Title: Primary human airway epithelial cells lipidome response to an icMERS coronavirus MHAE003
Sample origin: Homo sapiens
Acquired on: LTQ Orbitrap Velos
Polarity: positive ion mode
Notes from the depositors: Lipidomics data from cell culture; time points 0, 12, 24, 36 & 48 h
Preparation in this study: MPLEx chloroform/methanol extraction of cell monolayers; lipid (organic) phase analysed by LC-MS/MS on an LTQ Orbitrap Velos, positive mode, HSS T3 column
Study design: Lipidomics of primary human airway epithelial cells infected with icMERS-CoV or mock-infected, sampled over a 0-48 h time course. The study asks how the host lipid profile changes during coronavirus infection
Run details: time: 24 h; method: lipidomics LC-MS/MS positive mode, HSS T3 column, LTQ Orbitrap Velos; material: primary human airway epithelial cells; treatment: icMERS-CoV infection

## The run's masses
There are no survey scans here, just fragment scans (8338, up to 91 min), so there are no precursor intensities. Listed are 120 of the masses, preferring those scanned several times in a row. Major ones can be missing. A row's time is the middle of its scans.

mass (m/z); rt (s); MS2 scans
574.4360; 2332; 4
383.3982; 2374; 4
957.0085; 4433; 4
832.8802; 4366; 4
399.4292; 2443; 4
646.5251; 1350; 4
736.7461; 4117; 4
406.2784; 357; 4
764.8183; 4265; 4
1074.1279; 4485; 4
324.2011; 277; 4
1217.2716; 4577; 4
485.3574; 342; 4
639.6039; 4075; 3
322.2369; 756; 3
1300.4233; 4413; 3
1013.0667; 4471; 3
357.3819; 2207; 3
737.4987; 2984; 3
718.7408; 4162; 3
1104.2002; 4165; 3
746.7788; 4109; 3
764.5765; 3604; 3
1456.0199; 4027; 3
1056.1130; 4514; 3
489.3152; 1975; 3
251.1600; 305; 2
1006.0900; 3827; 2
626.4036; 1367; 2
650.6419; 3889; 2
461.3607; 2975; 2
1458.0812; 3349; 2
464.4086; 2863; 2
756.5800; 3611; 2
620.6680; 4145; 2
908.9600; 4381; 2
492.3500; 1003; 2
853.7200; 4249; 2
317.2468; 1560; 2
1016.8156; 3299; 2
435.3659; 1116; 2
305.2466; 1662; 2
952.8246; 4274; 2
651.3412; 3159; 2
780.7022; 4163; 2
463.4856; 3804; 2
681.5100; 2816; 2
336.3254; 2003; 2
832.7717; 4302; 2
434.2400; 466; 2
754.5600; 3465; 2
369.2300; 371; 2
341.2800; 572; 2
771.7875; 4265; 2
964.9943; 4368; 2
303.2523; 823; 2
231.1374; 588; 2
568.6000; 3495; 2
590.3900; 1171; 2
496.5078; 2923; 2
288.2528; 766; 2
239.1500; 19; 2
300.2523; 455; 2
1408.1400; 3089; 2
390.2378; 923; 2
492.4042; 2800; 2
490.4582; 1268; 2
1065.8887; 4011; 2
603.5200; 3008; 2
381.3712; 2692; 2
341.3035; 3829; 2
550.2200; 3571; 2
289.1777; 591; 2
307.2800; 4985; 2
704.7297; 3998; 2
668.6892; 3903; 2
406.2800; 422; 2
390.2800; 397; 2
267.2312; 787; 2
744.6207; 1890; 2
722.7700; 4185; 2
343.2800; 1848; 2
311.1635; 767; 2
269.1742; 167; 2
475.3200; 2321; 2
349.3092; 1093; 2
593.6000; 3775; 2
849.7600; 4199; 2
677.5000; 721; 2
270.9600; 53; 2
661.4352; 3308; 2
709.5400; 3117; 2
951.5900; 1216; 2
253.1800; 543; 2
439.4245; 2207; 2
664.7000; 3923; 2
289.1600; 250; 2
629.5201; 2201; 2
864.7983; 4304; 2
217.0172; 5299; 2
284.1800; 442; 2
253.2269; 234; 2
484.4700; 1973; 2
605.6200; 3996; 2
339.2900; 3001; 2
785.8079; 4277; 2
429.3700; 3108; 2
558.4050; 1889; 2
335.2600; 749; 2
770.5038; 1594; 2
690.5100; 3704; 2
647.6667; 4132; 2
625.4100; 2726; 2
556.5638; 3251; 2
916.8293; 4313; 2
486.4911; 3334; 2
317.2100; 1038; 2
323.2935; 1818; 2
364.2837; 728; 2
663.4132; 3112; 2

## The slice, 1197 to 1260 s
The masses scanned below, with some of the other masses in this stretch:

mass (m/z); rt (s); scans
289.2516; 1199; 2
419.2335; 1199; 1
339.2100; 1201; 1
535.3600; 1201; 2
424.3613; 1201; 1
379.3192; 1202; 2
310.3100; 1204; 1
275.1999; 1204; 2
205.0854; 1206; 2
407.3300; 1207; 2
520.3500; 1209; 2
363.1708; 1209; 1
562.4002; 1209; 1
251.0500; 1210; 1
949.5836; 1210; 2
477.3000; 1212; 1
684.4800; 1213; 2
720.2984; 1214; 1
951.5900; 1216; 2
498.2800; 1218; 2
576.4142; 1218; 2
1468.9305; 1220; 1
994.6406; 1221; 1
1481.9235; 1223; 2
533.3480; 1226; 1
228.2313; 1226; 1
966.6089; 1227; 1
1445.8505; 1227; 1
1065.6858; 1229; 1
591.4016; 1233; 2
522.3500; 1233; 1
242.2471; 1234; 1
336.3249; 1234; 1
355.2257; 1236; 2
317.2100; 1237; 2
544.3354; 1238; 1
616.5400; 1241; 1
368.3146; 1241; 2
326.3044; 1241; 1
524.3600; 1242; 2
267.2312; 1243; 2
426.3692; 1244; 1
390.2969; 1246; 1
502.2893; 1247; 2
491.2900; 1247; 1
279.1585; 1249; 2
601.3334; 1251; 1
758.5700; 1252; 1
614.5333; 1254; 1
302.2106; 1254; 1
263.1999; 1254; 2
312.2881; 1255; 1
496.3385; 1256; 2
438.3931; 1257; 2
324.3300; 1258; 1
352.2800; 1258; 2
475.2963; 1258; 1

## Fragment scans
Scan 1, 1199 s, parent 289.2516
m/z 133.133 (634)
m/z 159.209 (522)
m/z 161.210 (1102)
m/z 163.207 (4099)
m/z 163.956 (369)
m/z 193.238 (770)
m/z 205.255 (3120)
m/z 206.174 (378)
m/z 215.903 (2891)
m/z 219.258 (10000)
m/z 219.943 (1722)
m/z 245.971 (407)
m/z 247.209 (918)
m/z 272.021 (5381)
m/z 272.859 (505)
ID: Ion formula C20H33O+; adduct and structure open. This scan alone may not settle the call. Some main peaks are unassigned, so the spectrum may be mixed.

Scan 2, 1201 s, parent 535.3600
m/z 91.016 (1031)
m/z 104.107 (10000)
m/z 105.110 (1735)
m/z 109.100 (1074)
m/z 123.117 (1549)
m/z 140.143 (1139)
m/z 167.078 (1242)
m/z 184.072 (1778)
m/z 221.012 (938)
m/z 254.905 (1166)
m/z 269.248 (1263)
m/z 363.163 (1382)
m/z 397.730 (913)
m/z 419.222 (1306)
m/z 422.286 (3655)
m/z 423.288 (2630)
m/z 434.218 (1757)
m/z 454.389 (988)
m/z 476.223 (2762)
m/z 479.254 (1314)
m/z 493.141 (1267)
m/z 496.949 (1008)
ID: Small ions: 140.143 C9H18N+, 123.117 C9H15+, 109.100 C8H13+, 104.107 C5H14NO+. Possible markers: 104.107 (choline).

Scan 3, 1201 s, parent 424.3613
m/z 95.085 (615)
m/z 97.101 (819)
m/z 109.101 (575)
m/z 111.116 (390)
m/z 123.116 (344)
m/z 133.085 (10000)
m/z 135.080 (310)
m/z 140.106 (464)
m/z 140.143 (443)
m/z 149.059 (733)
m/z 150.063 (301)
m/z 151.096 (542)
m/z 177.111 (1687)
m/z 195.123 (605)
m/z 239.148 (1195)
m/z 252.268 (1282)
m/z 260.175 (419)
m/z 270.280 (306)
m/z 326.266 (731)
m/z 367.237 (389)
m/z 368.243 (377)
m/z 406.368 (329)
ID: [M+NH4]+ of C22H46O6; probably Laureth-5, CCCCCCCCCCCCOCCOCCOCCOCCOCCO or a near isomer. Class: Organooxygen compounds.
Peak assignments:
  326.266 C19H36NO3+
  239.148 C10H23O6+
  195.123 C8H19O5+
  151.096 C6H15O4+
  109.101 C8H13+
  97.101 C7H13+
  95.085 C7H11+

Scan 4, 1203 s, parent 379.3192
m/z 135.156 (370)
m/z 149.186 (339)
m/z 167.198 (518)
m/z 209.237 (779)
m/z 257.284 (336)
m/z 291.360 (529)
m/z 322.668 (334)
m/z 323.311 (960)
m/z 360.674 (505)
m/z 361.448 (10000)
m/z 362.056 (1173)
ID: Ion formula C24H43O3+; adduct and structure open. This scan alone may not settle the call. Some main peaks are unassigned, so the spectrum may be mixed.

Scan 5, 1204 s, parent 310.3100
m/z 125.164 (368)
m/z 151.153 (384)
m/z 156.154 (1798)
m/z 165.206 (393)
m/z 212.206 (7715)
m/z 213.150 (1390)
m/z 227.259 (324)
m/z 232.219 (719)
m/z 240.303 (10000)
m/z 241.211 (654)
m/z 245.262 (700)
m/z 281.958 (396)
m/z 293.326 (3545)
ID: Best ion formula, uncertain: C20H40NO+. This scan alone may not settle the call. Some main peaks are unassigned, so the spectrum may be mixed.

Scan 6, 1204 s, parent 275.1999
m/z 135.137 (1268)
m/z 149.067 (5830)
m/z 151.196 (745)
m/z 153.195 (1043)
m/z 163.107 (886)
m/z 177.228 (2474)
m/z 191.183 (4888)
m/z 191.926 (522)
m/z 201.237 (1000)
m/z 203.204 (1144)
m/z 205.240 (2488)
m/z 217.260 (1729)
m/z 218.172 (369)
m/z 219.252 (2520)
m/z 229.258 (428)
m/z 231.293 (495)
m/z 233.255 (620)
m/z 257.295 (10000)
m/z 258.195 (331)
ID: Ion formula C18H27O2+; adduct and structure open. This scan alone may not settle the call. Some main peaks are unassigned, so the spectrum may be mixed.

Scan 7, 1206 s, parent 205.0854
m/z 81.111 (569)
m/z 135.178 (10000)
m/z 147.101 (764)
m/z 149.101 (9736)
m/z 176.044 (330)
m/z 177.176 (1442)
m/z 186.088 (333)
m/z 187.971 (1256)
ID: Ion formula C12H13O3+; adduct and structure open. This scan alone may not settle the call. Some main peaks are unassigned, so the spectrum may be mixed.

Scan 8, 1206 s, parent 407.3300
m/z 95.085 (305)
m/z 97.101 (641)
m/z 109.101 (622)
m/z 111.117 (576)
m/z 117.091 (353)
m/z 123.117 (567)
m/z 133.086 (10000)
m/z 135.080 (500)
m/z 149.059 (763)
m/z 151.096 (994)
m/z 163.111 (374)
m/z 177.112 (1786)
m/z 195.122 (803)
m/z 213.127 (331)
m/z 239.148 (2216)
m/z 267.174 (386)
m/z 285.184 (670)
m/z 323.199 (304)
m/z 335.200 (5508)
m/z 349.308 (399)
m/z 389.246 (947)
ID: Small ions: 123.117 C9H15+, 111.117 C8H15+, 109.101 C8H13+, 97.101 C7H13+.

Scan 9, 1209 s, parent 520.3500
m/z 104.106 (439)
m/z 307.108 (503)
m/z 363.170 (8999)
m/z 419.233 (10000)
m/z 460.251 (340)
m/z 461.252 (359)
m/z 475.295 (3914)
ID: Best ion formula, uncertain: C30H51NO4P+. This scan alone may not settle the call.
Peak assignments:
  475.295 C28H44O4P+ (loss of C2H7N)
  419.233 C24H36O4P+
  363.170 C20H28O4P+
  307.108 C16H20O4P+
Ranked candidates for C30H47O4P [M+NH4]+:
  bis(2,4-ditert-butylphenyl) ethyl phosphate, CCOP(=O)(Oc1ccc(C(C)(C)C)cc1C(C)(C)C)Oc1ccc(C(C)(C)C)cc1C(C)(C)C 0.33
  not listed 0.67

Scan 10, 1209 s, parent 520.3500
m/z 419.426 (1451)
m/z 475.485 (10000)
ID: Best ion formula, uncertain: C30H51NO4P+. This scan alone may not settle the call. Some main peaks are unassigned, so the spectrum may be mixed.

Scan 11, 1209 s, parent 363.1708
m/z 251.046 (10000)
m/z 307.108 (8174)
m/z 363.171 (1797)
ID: Likely formula C20H27O4P ([M+H]+, ion C20H28O4P+).
Peak assignments:
  363.171 precursor
  307.108 C16H20O4P+ (loss of C4H8)
  251.046 C12H12O4P+
Ranked candidates for C20H27O4P [M+H]+:
  bis(4-tert-butylphenyl) hydrogen phosphate, CC(C)(C)c1ccc(OP(=O)(O)Oc2ccc(C(C)(C)C)cc2)cc1 0.28
  bis(2-tert-butylphenyl) hydrogen phosphate, CC(C)(C)c1ccccc1OP(=O)(O)Oc1ccccc1C(C)(C)C 0.08
  not listed 0.64

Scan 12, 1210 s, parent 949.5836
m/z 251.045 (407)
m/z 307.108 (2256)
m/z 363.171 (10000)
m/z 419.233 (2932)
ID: Best ion formula, uncertain: C56H87O8P2+.

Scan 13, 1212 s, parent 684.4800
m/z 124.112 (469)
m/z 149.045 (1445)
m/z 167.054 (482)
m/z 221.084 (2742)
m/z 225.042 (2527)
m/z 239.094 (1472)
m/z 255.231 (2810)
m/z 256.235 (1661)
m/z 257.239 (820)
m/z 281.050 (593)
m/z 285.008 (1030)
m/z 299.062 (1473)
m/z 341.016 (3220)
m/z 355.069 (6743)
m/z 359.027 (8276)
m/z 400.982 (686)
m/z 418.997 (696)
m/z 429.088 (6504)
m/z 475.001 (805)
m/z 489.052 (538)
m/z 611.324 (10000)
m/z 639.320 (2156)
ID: Reads as siloxane background ion.

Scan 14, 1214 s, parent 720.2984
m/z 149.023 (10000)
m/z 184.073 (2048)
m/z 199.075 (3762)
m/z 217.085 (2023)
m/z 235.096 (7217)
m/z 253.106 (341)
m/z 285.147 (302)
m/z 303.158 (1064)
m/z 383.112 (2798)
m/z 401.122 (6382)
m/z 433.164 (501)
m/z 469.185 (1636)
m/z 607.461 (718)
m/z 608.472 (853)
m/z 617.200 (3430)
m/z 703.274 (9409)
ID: Best ion formula, uncertain: C39H46NO12+.
Peak assignments:
  703.274 C39H43O12+ (loss of NH3)
  617.200 C34H33O11+
  469.185 C26H29O8+
  433.164 C26H25O6+
  401.122 C21H21O8+
  383.112 C21H19O7+
  303.158 C18H23O4+
  235.096 C13H15O4+
  217.085 C13H13O3+
  199.075 C13H11O2+
  149.023 C8H5O3+

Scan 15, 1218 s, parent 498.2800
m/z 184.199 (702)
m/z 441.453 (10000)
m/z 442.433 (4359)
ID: Best ion formula, uncertain: C22H45NO9P+.

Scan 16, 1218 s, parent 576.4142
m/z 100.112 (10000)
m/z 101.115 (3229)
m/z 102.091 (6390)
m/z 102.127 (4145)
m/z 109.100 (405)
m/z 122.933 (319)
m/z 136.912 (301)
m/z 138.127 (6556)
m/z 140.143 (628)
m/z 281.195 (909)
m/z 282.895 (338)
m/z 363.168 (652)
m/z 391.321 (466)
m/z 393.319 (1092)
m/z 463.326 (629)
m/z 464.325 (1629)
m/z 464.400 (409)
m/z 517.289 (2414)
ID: Small ions: 140.143 C9H18N+, 138.127 C9H16N+, 102.127 C6H16N+, 100.112 C6H14N+.

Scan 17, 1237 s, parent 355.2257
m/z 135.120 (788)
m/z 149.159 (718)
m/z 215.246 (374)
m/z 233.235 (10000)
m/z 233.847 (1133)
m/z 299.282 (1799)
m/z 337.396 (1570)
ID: Ion formula C23H31O3+; adduct and structure open. This scan alone may not settle the call. Some main peaks are unassigned, so the spectrum may be mixed.

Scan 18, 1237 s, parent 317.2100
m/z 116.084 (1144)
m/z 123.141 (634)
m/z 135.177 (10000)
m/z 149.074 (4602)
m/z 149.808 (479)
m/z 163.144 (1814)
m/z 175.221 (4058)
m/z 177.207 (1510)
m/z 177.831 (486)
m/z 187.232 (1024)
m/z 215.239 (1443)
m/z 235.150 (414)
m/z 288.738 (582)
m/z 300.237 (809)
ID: Ion formula C20H29O3+; adduct and structure open. This scan alone may not settle the call. Some main peaks are unassigned, so the spectrum may be mixed.

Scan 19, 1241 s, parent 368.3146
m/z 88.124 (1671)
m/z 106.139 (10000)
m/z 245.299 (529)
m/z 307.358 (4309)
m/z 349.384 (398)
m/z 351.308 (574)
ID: Ion formula C22H42NO3+; adduct and structure open. This scan alone may not settle the call. Some main peaks are unassigned, so the spectrum may be mixed.

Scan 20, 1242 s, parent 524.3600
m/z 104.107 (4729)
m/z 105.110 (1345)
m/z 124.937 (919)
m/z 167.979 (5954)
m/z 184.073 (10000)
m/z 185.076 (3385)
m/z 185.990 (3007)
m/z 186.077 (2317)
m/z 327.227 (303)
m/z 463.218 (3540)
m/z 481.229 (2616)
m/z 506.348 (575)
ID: Best ion formula, uncertain: C26H53NO7P+. The selected precursor is its M+2 isotope peak.

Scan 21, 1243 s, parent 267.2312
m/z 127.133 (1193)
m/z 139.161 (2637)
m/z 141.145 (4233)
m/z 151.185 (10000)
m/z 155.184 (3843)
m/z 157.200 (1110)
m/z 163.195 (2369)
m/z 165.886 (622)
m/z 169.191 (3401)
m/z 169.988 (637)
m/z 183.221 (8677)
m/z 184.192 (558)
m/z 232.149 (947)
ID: Ion formula C17H31O2+; adduct and structure open. This scan alone may not settle the call. Some main peaks are unassigned, so the spectrum may be mixed.

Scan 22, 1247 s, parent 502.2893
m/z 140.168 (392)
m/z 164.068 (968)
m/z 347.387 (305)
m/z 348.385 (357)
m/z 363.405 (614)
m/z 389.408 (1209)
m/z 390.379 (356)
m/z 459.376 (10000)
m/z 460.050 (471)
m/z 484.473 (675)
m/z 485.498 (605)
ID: Ion formula C23H46NNaO7P+; adduct and structure open. This scan alone may not settle the call. Some main peaks are unassigned, so the spectrum may be mixed.

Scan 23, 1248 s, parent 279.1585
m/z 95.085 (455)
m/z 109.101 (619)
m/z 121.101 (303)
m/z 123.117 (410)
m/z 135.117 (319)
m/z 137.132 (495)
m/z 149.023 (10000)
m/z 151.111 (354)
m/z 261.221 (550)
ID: Likely formula C16H22O4 ([M+H]+, ion C16H23O4+). Class: Benzene and substituted derivatives.
Peak assignments:
  149.023 C8H5O3+
  137.132 C10H17+
  123.117 C9H15+
  109.101 C8H13+
  95.085 C7H11+

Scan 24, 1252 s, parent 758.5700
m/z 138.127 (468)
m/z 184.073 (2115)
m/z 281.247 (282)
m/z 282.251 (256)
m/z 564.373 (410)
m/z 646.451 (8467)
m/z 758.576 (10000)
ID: Small ions: 138.127 C9H16N+. Formula candidates: C42H80NO10+, score 0.18.

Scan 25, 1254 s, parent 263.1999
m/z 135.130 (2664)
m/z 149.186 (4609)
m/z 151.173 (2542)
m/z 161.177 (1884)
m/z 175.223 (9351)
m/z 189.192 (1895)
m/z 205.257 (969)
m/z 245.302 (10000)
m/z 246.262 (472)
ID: Ion formula C17H27O2+; adduct and structure open. This scan alone may not settle the call. Some main peaks are unassigned, so the spectrum may be mixed.

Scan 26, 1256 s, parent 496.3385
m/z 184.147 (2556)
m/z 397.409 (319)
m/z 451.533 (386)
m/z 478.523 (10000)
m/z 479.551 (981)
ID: Best ion formula, uncertain: C24H51NO7P+. Some main peaks are unassigned, so the spectrum may be mixed.

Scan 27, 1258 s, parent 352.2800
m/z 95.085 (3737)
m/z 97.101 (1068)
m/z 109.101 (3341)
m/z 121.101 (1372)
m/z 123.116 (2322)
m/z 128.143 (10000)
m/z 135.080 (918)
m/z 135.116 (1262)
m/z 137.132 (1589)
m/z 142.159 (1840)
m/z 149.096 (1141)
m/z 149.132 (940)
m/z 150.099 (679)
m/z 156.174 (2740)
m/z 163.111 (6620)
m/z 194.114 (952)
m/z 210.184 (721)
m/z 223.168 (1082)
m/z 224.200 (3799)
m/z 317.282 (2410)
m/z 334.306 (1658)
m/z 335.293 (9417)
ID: Small ions: 156.174 C10H22N+, 149.132 C11H17+, 142.159 C9H20N+, 137.132 C10H17+, 135.116 C10H15+, 128.143 C8H18N+, 123.116 C9H15+, 121.101 C9H13+, 109.101 C8H13+, 97.101 C7H13+, 95.085 C7H11+.

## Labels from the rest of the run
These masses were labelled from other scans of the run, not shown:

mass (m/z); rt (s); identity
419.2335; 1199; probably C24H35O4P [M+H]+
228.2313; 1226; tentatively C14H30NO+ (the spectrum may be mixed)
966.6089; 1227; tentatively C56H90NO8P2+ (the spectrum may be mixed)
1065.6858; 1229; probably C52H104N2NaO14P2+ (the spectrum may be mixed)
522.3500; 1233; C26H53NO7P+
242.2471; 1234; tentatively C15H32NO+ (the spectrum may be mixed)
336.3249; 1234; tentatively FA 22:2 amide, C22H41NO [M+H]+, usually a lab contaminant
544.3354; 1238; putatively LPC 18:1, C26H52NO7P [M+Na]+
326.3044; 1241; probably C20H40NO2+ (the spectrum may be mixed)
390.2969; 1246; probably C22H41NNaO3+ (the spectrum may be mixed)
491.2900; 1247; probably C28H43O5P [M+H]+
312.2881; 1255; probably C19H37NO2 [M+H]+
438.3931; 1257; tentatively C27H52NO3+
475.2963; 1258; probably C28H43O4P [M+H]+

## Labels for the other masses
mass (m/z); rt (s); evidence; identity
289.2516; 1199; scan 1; probably C20H33O+ (the spectrum may be mixed)
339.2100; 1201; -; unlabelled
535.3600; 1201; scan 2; unlabelled
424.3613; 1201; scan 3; likely Laureth-5 or an isomer, C22H46O6 [M+NH4]+, usually a lab contaminant
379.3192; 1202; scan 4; probably C24H43O3+ (the spectrum may be mixed)
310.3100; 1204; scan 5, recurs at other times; tentatively C20H40NO+ (the spectrum may be mixed) (perhaps background, or a peak's tail)
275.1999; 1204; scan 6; probably C18H27O2+ (the spectrum may be mixed)
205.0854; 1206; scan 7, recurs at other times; probably C12H13O3+ (the spectrum may be mixed) (perhaps background, or a peak's tail)
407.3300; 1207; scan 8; unlabelled
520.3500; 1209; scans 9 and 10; tentatively C30H51NO4P+
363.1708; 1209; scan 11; probably C20H27O4P [M+H]+
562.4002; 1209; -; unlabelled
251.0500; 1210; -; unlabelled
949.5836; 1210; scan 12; tentatively C56H87O8P2+
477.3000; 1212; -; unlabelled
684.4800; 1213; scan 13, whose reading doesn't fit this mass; unlabelled
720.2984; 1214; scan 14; tentatively C39H46NO12+
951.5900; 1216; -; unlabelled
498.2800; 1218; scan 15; tentatively C22H45NO9P+
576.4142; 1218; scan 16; unlabelled
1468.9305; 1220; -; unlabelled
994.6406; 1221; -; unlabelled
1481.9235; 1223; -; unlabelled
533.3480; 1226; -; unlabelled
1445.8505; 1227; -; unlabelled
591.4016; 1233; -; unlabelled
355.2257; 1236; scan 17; probably C23H31O3+ (the spectrum may be mixed)
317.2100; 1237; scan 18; probably C20H29O3+ (the spectrum may be mixed)
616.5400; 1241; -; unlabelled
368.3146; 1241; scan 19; probably C22H42NO3+ (the spectrum may be mixed)
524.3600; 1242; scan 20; perhaps an isotope peak of C26H53NO7P+
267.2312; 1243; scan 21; probably C17H31O2+ (the spectrum may be mixed)
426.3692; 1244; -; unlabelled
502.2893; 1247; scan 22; probably C23H46NNaO7P+ (the spectrum may be mixed)
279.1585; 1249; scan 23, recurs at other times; probably C16H22O4 [M+H]+ (perhaps background, or a peak's tail)
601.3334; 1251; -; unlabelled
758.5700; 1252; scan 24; unlabelled
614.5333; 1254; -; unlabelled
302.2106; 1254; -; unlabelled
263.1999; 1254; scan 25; probably C17H27O2+ (the spectrum may be mixed)
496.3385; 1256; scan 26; tentatively C24H51NO7P+ (the spectrum may be mixed)
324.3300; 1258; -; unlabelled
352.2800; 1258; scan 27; unlabelled